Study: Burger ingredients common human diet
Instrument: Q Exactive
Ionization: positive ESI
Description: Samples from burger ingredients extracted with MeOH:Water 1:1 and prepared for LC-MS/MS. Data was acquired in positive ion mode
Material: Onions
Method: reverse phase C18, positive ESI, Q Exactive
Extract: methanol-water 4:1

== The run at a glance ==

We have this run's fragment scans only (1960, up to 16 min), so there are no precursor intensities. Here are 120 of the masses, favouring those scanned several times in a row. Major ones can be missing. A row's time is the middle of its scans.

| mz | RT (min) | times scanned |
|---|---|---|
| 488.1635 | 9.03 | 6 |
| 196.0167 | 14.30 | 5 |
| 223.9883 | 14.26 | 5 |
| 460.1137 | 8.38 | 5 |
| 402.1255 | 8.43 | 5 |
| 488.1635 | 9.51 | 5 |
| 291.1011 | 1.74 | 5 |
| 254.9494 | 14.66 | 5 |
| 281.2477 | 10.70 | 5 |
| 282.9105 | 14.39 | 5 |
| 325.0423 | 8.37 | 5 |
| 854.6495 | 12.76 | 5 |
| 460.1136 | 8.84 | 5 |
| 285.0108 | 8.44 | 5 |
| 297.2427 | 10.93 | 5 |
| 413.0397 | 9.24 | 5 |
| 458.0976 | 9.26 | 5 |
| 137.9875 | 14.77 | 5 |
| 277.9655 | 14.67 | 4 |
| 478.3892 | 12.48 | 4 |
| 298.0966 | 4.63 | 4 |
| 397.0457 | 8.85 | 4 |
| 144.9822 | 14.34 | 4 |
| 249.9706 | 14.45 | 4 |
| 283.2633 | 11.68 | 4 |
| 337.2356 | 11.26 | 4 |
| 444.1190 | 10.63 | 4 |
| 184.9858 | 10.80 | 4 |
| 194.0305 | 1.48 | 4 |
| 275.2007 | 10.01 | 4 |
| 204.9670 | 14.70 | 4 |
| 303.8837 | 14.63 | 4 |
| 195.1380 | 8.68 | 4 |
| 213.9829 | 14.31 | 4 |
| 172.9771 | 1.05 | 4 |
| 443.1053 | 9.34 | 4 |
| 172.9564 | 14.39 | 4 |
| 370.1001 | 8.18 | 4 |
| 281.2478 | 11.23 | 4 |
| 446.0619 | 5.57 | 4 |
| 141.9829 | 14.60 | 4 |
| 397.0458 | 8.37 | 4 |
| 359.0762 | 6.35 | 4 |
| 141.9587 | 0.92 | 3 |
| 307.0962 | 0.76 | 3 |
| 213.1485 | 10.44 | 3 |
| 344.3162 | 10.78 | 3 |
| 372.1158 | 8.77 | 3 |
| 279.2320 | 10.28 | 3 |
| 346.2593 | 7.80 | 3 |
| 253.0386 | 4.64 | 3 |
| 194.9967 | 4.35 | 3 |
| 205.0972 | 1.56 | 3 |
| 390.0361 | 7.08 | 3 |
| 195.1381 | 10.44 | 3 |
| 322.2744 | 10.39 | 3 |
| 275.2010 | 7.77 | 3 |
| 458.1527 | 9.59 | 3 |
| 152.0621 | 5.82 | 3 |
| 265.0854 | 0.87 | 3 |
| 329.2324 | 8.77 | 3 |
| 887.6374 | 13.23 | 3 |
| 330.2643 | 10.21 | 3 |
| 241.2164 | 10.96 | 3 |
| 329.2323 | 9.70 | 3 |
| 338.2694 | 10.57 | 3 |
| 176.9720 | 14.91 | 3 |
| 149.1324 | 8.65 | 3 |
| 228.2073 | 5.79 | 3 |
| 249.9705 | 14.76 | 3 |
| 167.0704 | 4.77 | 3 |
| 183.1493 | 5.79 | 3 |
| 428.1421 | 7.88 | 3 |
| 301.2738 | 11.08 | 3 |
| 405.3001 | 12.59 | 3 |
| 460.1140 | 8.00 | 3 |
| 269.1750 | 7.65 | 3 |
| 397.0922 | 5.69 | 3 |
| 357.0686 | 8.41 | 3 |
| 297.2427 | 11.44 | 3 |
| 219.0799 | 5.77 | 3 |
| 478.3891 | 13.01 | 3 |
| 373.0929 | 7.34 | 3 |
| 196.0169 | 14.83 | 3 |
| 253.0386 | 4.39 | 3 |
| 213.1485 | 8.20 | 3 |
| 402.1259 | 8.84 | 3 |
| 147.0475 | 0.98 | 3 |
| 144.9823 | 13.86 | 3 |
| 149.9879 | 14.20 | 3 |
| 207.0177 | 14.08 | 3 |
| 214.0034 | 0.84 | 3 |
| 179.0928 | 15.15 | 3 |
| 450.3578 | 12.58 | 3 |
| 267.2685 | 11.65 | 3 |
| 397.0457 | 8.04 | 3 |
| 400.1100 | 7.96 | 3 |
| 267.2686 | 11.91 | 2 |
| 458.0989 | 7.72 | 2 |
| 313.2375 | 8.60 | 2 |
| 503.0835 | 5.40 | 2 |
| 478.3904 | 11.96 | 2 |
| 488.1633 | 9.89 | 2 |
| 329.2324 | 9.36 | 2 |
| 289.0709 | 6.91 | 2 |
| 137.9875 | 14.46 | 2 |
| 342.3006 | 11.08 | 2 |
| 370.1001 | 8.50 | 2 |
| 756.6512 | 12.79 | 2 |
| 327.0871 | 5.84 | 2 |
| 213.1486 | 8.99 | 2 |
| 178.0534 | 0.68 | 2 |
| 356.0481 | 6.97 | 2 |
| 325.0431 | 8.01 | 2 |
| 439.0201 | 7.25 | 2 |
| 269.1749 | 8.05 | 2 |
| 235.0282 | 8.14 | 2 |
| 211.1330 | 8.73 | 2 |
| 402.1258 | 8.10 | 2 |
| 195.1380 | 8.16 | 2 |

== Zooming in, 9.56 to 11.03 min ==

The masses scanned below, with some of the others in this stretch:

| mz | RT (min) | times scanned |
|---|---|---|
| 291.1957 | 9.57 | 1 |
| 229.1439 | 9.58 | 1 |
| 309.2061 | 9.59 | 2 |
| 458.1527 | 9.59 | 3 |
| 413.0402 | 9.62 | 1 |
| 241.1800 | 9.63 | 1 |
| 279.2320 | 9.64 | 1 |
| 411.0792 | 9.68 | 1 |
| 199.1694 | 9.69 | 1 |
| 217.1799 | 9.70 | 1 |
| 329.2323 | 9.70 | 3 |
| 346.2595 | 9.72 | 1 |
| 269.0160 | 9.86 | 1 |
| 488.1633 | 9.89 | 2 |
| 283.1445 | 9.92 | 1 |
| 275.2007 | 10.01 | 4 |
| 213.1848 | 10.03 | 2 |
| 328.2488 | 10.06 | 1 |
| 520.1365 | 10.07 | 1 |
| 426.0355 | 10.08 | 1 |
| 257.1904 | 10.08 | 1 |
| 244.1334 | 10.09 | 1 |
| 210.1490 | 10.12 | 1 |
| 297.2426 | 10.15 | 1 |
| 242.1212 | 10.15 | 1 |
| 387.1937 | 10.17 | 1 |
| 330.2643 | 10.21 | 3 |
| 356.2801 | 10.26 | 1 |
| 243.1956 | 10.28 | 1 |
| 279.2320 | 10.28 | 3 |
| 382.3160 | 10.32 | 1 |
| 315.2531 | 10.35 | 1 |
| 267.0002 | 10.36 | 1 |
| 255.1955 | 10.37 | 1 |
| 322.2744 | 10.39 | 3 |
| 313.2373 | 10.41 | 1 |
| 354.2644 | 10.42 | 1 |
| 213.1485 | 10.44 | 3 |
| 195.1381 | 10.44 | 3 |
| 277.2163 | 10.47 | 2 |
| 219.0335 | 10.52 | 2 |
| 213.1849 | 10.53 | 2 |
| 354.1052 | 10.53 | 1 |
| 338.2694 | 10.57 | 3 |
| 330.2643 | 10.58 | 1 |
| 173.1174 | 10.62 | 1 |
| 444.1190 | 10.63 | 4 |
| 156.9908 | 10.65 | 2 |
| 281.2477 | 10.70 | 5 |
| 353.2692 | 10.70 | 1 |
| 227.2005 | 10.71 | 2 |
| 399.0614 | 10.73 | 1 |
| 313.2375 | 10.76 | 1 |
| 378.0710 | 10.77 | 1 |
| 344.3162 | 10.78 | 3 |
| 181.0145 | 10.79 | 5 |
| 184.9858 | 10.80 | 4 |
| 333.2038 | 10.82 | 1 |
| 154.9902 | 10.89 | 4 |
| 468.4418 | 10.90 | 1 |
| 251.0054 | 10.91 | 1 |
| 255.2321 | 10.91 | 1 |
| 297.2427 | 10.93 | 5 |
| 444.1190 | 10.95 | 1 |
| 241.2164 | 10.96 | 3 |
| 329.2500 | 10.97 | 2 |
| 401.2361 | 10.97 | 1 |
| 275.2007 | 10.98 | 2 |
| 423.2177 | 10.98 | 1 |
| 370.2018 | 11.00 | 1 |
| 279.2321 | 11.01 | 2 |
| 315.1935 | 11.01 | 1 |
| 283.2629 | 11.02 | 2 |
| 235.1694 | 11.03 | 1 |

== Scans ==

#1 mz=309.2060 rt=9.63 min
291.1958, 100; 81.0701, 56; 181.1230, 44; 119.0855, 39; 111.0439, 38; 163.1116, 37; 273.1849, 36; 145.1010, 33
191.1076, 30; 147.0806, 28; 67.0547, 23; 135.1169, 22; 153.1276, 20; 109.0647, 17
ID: Composition C18H29O4+; not identified further.
Fragment ions: 67.0547 = C5H7+; 81.0701 = C6H9+; 109.0647 = C7H9O+; 111.0439 = C6H7O2+; 119.0855 = C9H11+; 135.1169 = C10H15+; 145.1010 = C11H13+; 147.0806 = C10H11O+; 153.1276 = C10H17O+; 163.1116 = C11H15O+; 181.1230 = C11H17O2+; 191.1076 = C12H15O2+; 273.1849 = C18H25O2+; 291.1958 = C18H27O3+

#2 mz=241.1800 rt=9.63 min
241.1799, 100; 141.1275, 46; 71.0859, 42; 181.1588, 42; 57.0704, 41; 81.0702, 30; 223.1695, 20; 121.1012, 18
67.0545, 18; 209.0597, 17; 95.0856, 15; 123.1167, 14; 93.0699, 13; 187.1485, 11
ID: Level 3: related to the [M+H-H2O]+ ion of 8-hydroxy-8-(3-octyloxiran-2-yl)octanoic acid, CCCCCCCCC1OC1C(O)CCCCCCC(=O)O, with -C4H8 (-56.0626 Da). 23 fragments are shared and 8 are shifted. That gives C14H25O3+. The link is tentative.
Fragment ions: 57.0704 = C4H9+; 67.0545 = C5H7+; 71.0859 = C5H11+; 81.0702 = C6H9+; 93.0699 = C7H9+; 95.0856 = C7H11+; 121.1012 = C9H13+; 123.1167 = C9H15+; 141.1275 = C9H17O+; 187.1485 = C14H19+; 223.1695 = C14H23O2+; 241.1799 = precursor

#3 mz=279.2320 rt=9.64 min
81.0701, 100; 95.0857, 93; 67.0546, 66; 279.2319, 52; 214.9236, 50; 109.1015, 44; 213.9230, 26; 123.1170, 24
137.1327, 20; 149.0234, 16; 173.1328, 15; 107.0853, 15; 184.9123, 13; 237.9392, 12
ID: Composition C18H31O2+; not identified further.
Fragment ions: 67.0546 = C5H7+; 81.0701 = C6H9+; 95.0857 = C7H11+; 107.0853 = C8H11+; 109.1015 = C8H13+; 123.1170 = C9H15+; 137.1327 = C10H17+; 279.2319 = precursor

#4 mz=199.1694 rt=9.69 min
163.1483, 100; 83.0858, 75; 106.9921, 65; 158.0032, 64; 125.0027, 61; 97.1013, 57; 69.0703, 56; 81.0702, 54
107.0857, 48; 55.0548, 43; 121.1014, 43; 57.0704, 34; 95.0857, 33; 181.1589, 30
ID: Composition C12H23O2+; not identified further.
Fragment ions: 55.0548 = C4H7+; 57.0704 = C4H9+; 69.0703 = C5H9+; 81.0702 = C6H9+; 83.0858 = C6H11+; 95.0857 = C7H11+; 97.1013 = C7H13+; 107.0857 = C8H11+; 121.1014 = C9H13+; 163.1483 = C12H19+; 181.1589 = C12H21O+

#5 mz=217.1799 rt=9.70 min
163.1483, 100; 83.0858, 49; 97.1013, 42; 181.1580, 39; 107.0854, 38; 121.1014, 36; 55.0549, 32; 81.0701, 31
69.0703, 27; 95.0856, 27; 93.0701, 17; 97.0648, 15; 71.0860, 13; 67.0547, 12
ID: Ion C12H25O3+, likely [M+H]+ of C12H24O3; structure open.
Fragment ions: 55.0549 = C4H7+; 67.0547 = C5H7+; 69.0703 = C5H9+; 71.0860 = C5H11+; 81.0701 = C6H9+; 83.0858 = C6H11+; 93.0701 = C7H9+; 95.0856 = C7H11+; 97.0648 = C6H9O+; 97.1013 = C7H13+; 107.0854 = C8H11+; 121.1014 = C9H13+; 163.1483 = C12H19+; 181.1580 = C12H21O+

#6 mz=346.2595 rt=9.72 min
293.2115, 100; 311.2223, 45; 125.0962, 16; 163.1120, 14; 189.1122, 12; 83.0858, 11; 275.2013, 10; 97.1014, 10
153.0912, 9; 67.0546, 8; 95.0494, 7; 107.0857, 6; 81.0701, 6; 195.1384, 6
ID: Ion C18H36NO5+, likely [M+NH4]+ of C18H32O5; structure open.
Fragment ions: 67.0546 = C5H7+; 81.0701 = C6H9+; 83.0858 = C6H11+; 95.0494 = C6H7O+; 97.1014 = C7H13+; 107.0857 = C8H11+; 125.0962 = C8H13O+; 153.0912 = C9H13O2+; 163.1120 = C11H15O+; 189.1122 = C9H17O4+; 275.2013 = C18H27O2+; 293.2115 = C18H29O3+; 311.2223 = C18H31O4+

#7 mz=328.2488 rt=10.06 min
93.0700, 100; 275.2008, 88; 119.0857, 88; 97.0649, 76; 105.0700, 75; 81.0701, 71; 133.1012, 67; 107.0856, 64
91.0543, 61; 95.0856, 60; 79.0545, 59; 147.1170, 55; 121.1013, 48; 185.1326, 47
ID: Ion C18H34NO4+, likely [M+NH4]+ of C18H30O4; structure open.
Fragment ions: 79.0545 = C6H7+; 81.0701 = C6H9+; 91.0543 = C7H7+; 93.0700 = C7H9+; 95.0856 = C7H11+; 97.0649 = C6H9O+; 105.0700 = C8H9+; 107.0856 = C8H11+; 119.0857 = C9H11+; 121.1013 = C9H13+; 133.1012 = C10H13+; 147.1170 = C11H15+; 275.2008 = C18H27O2+

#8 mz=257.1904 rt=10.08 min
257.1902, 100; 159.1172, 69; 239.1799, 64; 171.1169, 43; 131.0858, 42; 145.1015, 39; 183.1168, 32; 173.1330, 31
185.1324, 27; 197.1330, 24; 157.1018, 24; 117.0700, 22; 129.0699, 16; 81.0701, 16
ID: Composition C18H25O+; not identified further.
Fragment ions: 81.0701 = C6H9+; 117.0700 = C9H9+; 129.0699 = C10H9+; 131.0858 = C10H11+; 145.1015 = C11H13+; 157.1018 = C12H13+; 159.1172 = C12H15+; 171.1169 = C13H15+; 173.1330 = C13H17+; 183.1168 = C14H15+; 185.1324 = C14H17+; 197.1330 = C15H17+; 239.1799 = C18H23+; 257.1902 = precursor

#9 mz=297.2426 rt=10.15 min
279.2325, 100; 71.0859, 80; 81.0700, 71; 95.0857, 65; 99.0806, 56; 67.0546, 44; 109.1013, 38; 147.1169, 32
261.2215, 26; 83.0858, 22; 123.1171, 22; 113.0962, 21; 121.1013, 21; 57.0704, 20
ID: Composition C18H33O3+; not identified further.
Fragment ions: 57.0704 = C4H9+; 67.0546 = C5H7+; 71.0859 = C5H11+; 81.0700 = C6H9+; 83.0858 = C6H11+; 95.0857 = C7H11+; 99.0806 = C6H11O+; 109.1013 = C8H13+; 113.0962 = C7H13O+; 121.1013 = C9H13+; 123.1171 = C9H15+; 147.1169 = C11H15+; 261.2215 = C18H29O+; 279.2325 = C18H31O2+

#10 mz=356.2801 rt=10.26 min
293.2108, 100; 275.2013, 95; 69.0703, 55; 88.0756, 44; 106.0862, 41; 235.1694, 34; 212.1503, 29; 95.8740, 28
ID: Tentative composition C20H38NO4+.
Fragment ions: 69.0703 = C5H9+; 88.0756 = C4H10NO+; 106.0862 = C4H12NO2+; 275.2013 = C18H27O2+; 293.2108 = C18H29O3+

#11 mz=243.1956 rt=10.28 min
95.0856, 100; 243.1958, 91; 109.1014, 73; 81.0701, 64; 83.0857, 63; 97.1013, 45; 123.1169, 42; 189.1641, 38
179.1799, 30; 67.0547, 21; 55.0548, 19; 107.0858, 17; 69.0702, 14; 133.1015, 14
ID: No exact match. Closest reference: FA 18:2;O ([M+H]+ 297.2424), shifted by -54.0470 (-C4H6). 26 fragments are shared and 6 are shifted. So [M+H]+ of C14H26O3. The scaffold is a hypothesis.
Fragment ions: 55.0548 = C4H7+; 67.0547 = C5H7+; 69.0702 = C5H9+; 81.0701 = C6H9+; 83.0857 = C6H11+; 95.0856 = C7H11+; 97.1013 = C7H13+; 107.0858 = C8H11+; 109.1014 = C8H13+; 123.1169 = C9H15+; 133.1015 = C10H13+; 189.1641 = C14H21+; 243.1958 = precursor

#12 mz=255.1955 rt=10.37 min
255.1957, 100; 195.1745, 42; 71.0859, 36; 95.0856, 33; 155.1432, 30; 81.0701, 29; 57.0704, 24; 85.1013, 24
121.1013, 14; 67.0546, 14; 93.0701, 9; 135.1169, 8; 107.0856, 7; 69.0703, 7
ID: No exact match. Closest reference: 8-hydroxy-8-(3-octyloxiran-2-yl)octanoic acid, CCCCCCCCC1OC1C(O)CCCCCCC(=O)O ([M+H-H2O]+ 297.2424), shifted by -42.0470 (-C3H6). (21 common, 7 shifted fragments) That gives C15H27O3+. The scaffold is a hypothesis.
Fragment ions: 57.0704 = C4H9+; 67.0546 = C5H7+; 69.0703 = C5H9+; 71.0859 = C5H11+; 81.0701 = C6H9+; 85.1013 = C6H13+; 93.0701 = C7H9+; 95.0856 = C7H11+; 107.0856 = C8H11+; 121.1013 = C9H13+; 135.1169 = C10H15+; 155.1432 = C10H19O+; 255.1957 = precursor

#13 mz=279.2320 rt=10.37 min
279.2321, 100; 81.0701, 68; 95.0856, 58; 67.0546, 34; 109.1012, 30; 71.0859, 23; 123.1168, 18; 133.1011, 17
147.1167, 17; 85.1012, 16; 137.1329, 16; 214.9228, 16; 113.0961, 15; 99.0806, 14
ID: Composition C18H31O2+; not identified further.
Fragment ions: 67.0546 = C5H7+; 71.0859 = C5H11+; 81.0701 = C6H9+; 85.1012 = C6H13+; 95.0856 = C7H11+; 99.0806 = C6H11O+; 109.1012 = C8H13+; 113.0961 = C7H13O+; 123.1168 = C9H15+; 133.1011 = C10H13+; 137.1329 = C10H17+; 147.1167 = C11H15+; 279.2321 = precursor

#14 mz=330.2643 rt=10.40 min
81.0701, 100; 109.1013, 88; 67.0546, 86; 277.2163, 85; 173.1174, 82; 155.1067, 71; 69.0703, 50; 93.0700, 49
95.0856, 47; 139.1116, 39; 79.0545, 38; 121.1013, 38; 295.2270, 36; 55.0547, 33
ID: Composition C18H36NO4+; not identified further.
Fragment ions: 55.0547 = C4H7+; 67.0546 = C5H7+; 69.0703 = C5H9+; 79.0545 = C6H7+; 81.0701 = C6H9+; 93.0700 = C7H9+; 95.0856 = C7H11+; 109.1013 = C8H13+; 121.1013 = C9H13+; 139.1116 = C9H15O+; 155.1067 = C9H15O2+; 173.1174 = C9H17O3+; 277.2163 = C18H29O2+; 295.2270 = C18H31O3+

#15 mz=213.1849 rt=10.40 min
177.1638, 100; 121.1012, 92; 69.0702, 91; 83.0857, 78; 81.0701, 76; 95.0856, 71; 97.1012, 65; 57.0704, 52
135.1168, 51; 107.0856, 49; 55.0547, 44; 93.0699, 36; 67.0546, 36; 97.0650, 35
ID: Composition C13H25O2+; not identified further.
Fragment ions: 55.0547 = C4H7+; 57.0704 = C4H9+; 67.0546 = C5H7+; 69.0702 = C5H9+; 81.0701 = C6H9+; 83.0857 = C6H11+; 93.0699 = C7H9+; 95.0856 = C7H11+; 97.0650 = C6H9O+; 97.1012 = C7H13+; 107.0856 = C8H11+; 135.1168 = C10H15+; 177.1638 = C13H21+
Possible structures (probability): 13-Hydroxytridecanoic acid, O=C(O)CCCCCCCCCCCCO as [M+H-H2O]+ 4%; delta-Tridecalactone, CCCCCCCCC1CCCC(=O)O1 as [M+H]+ 4%; 8-hydroxytridecanoic acid, CCCCCC(O)CCCCCCC(=O)O as [M+H-H2O]+ 3%; something else 89%

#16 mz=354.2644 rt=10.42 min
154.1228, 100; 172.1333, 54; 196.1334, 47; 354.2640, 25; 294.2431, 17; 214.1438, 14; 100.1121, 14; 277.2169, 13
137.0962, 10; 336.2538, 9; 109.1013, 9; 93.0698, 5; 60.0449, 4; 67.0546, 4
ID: Composition C20H36NO4+; not identified further.
Fragment ions: 60.0449 = C2H6NO+; 67.0546 = C5H7+; 93.0698 = C7H9+; 100.1121 = C6H14N+; 109.1013 = C8H13+; 137.0962 = C9H13O+; 154.1228 = C9H16NO+; 172.1333 = C9H18NO2+; 196.1334 = C11H18NO2+; 214.1438 = C11H20NO3+; 277.2169 = C18H29O2+; 294.2431 = C18H32NO2+; 336.2538 = C20H34NO3+; 354.2640 = precursor

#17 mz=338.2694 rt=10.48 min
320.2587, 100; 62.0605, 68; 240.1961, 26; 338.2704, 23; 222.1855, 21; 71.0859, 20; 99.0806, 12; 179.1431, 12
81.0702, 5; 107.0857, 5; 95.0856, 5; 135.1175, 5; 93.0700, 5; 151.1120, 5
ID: Likely the lipid NAE 18:3;O (C20H35NO3, [M+H]+).
Fragment ions: 62.0605 = C2H8NO+; 71.0859 = C5H11+; 81.0702 = C6H9+; 93.0700 = C7H9+; 95.0856 = C7H11+; 99.0806 = C6H11O+; 107.0857 = C8H11+; 135.1175 = C10H15+; 151.1120 = C10H15O+; 179.1431 = C12H19O+; 222.1855 = C14H24NO+; 240.1961 = C14H26NO2+; 320.2587 = C20H34NO2+; 338.2704 = precursor

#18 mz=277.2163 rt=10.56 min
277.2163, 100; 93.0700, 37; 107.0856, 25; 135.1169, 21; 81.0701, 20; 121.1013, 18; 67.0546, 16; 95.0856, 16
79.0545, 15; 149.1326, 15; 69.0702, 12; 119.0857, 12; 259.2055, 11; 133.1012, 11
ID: Composition C18H29O2+; not identified further.
Fragment ions: 67.0546 = C5H7+; 69.0702 = C5H9+; 79.0545 = C6H7+; 81.0701 = C6H9+; 93.0700 = C7H9+; 95.0856 = C7H11+; 107.0856 = C8H11+; 119.0857 = C9H11+; 121.1013 = C9H13+; 133.1012 = C10H13+; 135.1169 = C10H15+; 149.1326 = C11H17+; 259.2055 = C18H27O+; 277.2163 = precursor

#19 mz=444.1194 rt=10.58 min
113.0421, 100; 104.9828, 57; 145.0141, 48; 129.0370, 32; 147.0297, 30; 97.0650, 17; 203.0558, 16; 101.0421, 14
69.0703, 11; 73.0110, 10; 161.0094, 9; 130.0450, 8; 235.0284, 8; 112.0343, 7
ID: Fragments with one fitting formula: 97.0650 C6H9O+, 69.0703 C5H9+.

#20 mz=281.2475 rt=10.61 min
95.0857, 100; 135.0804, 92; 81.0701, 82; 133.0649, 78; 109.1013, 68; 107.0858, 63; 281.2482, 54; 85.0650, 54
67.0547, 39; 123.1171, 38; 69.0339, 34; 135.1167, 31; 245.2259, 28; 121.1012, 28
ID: Composition C18H33O2+; not identified further.
Fragment ions: 67.0547 = C5H7+; 69.0339 = C4H5O+; 81.0701 = C6H9+; 85.0650 = C5H9O+; 95.0857 = C7H11+; 107.0858 = C8H11+; 109.1013 = C8H13+; 121.1012 = C9H13+; 123.1171 = C9H15+; 135.0804 = C9H11O+; 135.1167 = C10H15+; 245.2259 = C18H29+; 281.2482 = precursor

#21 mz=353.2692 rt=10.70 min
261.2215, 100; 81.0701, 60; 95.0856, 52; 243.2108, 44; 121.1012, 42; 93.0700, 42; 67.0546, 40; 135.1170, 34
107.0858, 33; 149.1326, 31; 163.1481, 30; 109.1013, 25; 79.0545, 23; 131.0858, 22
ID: A weak lead: MG 18:3, C21H36O4, [M+H]+.
Fragment ions: 67.0546 = C5H7+; 79.0545 = C6H7+; 81.0701 = C6H9+; 93.0700 = C7H9+; 95.0856 = C7H11+; 107.0858 = C8H11+; 109.1013 = C8H13+; 121.1012 = C9H13+; 131.0858 = C10H11+; 135.1170 = C10H15+; 149.1326 = C11H17+; 163.1481 = C12H19+; 243.2108 = C18H27+; 261.2215 = C18H29O+

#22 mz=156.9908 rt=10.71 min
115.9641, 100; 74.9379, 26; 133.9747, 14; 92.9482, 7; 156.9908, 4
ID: Reads as inorganic or metal-containing ion.

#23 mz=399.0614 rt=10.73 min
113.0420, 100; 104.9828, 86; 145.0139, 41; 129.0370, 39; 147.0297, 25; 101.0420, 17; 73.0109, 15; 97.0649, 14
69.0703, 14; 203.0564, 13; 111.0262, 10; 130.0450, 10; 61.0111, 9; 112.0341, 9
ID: Fragments with one fitting formula: 97.0649 C6H9O+, 69.0703 C5H9+.

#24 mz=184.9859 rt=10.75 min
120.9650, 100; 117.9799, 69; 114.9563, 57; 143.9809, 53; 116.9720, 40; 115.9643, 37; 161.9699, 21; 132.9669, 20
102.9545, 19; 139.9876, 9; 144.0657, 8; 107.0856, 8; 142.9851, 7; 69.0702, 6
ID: Reads as inorganic or metal-containing ion.

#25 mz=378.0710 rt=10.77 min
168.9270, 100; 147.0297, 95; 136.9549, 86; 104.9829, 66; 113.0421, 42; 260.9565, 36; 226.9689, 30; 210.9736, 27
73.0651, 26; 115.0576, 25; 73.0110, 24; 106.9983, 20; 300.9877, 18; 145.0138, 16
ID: Fragments with one fitting formula: 73.0651 C4H9O+.

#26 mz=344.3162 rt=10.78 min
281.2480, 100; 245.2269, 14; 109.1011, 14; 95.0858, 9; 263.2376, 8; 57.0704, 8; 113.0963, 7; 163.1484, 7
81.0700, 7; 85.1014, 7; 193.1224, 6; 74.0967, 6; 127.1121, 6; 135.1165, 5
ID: Ion C20H42NO3+, likely [M+NH4]+ of C20H38O3; structure open.
Fragment ions: 57.0704 = C4H9+; 81.0700 = C6H9+; 85.1014 = C6H13+; 95.0858 = C7H11+; 109.1011 = C8H13+; 113.0963 = C7H13O+; 127.1121 = C8H15O+; 135.1165 = C10H15+; 163.1484 = C12H19+; 245.2269 = C18H29+; 263.2376 = C18H31O+; 281.2480 = C18H33O2+

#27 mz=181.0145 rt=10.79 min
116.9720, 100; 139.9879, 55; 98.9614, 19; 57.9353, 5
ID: Reads as inorganic or metal-containing ion.

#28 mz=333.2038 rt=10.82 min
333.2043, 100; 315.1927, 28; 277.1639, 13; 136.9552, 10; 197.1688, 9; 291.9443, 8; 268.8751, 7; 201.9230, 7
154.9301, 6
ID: Tentative composition C18H30NaO4+.

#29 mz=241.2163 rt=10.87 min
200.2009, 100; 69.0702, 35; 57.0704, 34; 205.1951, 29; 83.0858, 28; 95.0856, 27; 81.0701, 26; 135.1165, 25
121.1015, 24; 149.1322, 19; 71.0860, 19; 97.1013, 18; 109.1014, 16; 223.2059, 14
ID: Composition C15H29O2+; not identified further.
Fragment ions: 57.0704 = C4H9+; 69.0702 = C5H9+; 71.0860 = C5H11+; 81.0701 = C6H9+; 83.0858 = C6H11+; 95.0856 = C7H11+; 97.1013 = C7H13+; 109.1014 = C8H13+; 121.1015 = C9H13+; 205.1951 = C15H25+; 223.2059 = C15H27O+

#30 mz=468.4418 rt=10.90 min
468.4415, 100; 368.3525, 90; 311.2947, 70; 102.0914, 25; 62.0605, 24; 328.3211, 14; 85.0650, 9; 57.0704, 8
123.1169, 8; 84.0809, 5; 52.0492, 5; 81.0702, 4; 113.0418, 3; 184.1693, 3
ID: Likely CCCCCCCCCCCCCCCCCC(=O)OCCN1C(C)(C)CC(O)CC1(C)C or a close isomer (C29H57NO3, [M+H]+).
Fragment ions: 57.0704 = C4H9+; 62.0605 = C2H8NO+; 81.0702 = C6H9+; 84.0809 = C5H10N+; 85.0650 = C5H9O+; 102.0914 = C5H12NO+; 123.1169 = C9H15+; 311.2947 = C20H39O2+; 328.3211 = C20H42NO2+; 368.3525 = C23H46NO2+; 468.4415 = precursor

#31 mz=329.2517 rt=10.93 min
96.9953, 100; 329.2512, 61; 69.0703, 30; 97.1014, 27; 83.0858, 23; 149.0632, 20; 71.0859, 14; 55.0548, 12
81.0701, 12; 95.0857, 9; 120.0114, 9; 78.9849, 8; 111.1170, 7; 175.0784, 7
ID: Composition C18H34NO4+; not identified further. What was isolated is the M+1 isotope of that ion.

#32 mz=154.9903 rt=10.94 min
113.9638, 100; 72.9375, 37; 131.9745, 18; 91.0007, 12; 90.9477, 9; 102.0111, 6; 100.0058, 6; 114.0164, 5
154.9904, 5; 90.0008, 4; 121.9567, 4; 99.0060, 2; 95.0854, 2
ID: Reads as iron adduct ion (FeC4H7N2O+).

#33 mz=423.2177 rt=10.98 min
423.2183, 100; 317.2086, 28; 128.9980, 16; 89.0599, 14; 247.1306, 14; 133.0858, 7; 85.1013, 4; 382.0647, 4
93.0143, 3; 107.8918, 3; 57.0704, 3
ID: Fragments with one fitting formula: 133.0858 C6H13O3+, 89.0599 C4H9O2+, 85.1013 C6H13+, 57.0704 C4H9+. Ranked ion formulas (unconfirmed): C21H36NaO5S+, score 0.11.

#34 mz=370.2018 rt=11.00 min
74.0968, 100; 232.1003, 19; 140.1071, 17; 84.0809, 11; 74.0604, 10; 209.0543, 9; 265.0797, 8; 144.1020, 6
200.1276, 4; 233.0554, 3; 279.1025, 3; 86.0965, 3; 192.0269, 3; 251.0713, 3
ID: Tentative composition C22H28NO4+. A better scan would help confirm this.
Fragment ions: 200.1276 = C10H18NO3+

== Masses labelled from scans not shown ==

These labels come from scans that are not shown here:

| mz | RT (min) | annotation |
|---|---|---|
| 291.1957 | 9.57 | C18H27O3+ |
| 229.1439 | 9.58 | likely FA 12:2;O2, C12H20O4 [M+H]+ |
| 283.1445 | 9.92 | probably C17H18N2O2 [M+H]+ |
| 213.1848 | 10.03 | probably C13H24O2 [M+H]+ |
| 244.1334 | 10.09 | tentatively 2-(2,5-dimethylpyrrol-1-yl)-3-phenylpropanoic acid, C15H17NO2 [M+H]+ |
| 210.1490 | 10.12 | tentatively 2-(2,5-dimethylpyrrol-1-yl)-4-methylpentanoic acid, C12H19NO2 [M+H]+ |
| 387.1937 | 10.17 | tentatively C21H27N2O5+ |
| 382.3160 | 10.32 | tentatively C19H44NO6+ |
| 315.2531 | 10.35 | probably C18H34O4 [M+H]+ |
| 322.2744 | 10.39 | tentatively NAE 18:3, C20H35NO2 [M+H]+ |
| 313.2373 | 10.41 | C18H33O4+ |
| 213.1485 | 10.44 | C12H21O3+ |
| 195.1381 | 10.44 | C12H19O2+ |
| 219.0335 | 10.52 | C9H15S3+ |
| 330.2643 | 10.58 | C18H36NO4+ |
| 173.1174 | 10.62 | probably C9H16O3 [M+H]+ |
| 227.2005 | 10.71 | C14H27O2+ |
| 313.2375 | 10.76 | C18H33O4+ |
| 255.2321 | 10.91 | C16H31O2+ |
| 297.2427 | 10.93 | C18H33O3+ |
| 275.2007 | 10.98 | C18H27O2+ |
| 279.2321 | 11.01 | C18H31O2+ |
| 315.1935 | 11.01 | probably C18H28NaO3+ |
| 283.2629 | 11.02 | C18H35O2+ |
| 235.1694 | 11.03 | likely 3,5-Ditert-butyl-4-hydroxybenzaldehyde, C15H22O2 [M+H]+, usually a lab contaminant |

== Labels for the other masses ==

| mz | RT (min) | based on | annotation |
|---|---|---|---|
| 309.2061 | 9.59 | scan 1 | C18H29O4+ |
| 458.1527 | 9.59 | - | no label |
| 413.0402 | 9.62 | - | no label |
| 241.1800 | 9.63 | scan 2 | C14H25O3+ |
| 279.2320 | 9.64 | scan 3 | C18H31O2+ |
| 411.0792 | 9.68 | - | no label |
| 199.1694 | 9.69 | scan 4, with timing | probably [M+H-H2O]+ of the molecule that gives 217.1799 (C12H24O3) |
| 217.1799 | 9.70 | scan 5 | probably C12H24O3 [M+H]+ |
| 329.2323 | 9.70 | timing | probably [M+H]+ of the molecule that gives 346.2595 (C18H32O5) |
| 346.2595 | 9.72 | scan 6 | probably C18H32O5 [M+NH4]+ |
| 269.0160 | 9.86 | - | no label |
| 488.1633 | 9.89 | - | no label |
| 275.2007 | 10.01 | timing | probably [M+H-2H2O]+ of the molecule that gives 328.2488 (C18H30O4) |
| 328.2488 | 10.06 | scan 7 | probably C18H30O4 [M+NH4]+ |
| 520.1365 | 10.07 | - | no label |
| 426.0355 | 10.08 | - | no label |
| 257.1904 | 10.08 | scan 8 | C18H25O+ |
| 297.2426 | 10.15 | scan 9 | C18H33O3+ |
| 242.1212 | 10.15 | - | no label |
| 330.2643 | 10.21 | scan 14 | C18H36NO4+ |
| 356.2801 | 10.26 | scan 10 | tentatively C20H38NO4+ |
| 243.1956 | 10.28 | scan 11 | probably C14H26O3 [M+H]+ |
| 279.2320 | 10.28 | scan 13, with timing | probably [M+H-2H2O]+ of the molecule that gives 315.2531 (C18H34O4) |
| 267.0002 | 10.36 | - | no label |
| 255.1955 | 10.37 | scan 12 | C15H27O3+ |
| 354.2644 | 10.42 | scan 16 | C20H36NO4+ |
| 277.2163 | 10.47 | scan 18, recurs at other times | C18H29O2+ (perhaps background, or a peak's tail) |
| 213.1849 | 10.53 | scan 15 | C13H25O2+ |
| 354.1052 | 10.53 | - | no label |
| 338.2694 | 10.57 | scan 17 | likely NAE 18:3;O, C20H35NO3 [M+H]+ |
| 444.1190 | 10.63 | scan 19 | no label |
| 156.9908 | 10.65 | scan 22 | probably an inorganic or metal-containing ion |
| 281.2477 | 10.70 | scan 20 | C18H33O2+ |
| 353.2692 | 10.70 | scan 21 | tentatively MG 18:3, C21H36O4 [M+H]+ |
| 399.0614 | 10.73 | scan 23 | no label |
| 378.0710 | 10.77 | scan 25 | no label |
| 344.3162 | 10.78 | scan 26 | probably C20H38O3 [M+NH4]+ |
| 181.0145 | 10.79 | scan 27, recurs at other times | probably an inorganic or metal-containing ion (perhaps background, or a peak's tail) |
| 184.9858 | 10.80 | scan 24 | probably an inorganic or metal-containing ion |
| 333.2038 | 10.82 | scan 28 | tentatively C18H30NaO4+ |
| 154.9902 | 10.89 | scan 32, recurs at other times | probably an iron adduct ion (perhaps background, or a peak's tail) |
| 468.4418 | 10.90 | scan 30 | likely CCCCCCCCCCCCCCCCCC(=O)OCCN1C(C)(C)CC(O)CC1(C)C or an isomer, C29H57NO3 [M+H]+, usually a lab contaminant |
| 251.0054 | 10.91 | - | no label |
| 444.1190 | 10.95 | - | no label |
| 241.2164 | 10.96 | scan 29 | C15H29O2+ |
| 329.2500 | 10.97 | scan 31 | perhaps an isotope peak of C18H34NO4+ |
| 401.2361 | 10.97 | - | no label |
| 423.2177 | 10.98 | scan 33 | no label |
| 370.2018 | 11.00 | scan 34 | tentatively C22H28NO4+ |

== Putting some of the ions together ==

- At 9.70 min, 2 masses probably come from one molecule, C12H24O3: 217.1799 [M+H]+ and 199.1694 [M+H-H2O]+.
- At 9.72 min, 2 masses probably come from one molecule, C18H32O5: 346.2595 [M+NH4]+ and 329.2323 [M+H]+.
- At 10.06 min, 2 masses probably come from one molecule, C18H30O4: 328.2488 [M+NH4]+ and 275.2007 [M+H-2H2O]+.
- At 10.35 min, 2 masses probably come from one molecule, C18H34O4: 315.2531 [M+H]+ and 279.2320 [M+H-2H2O]+.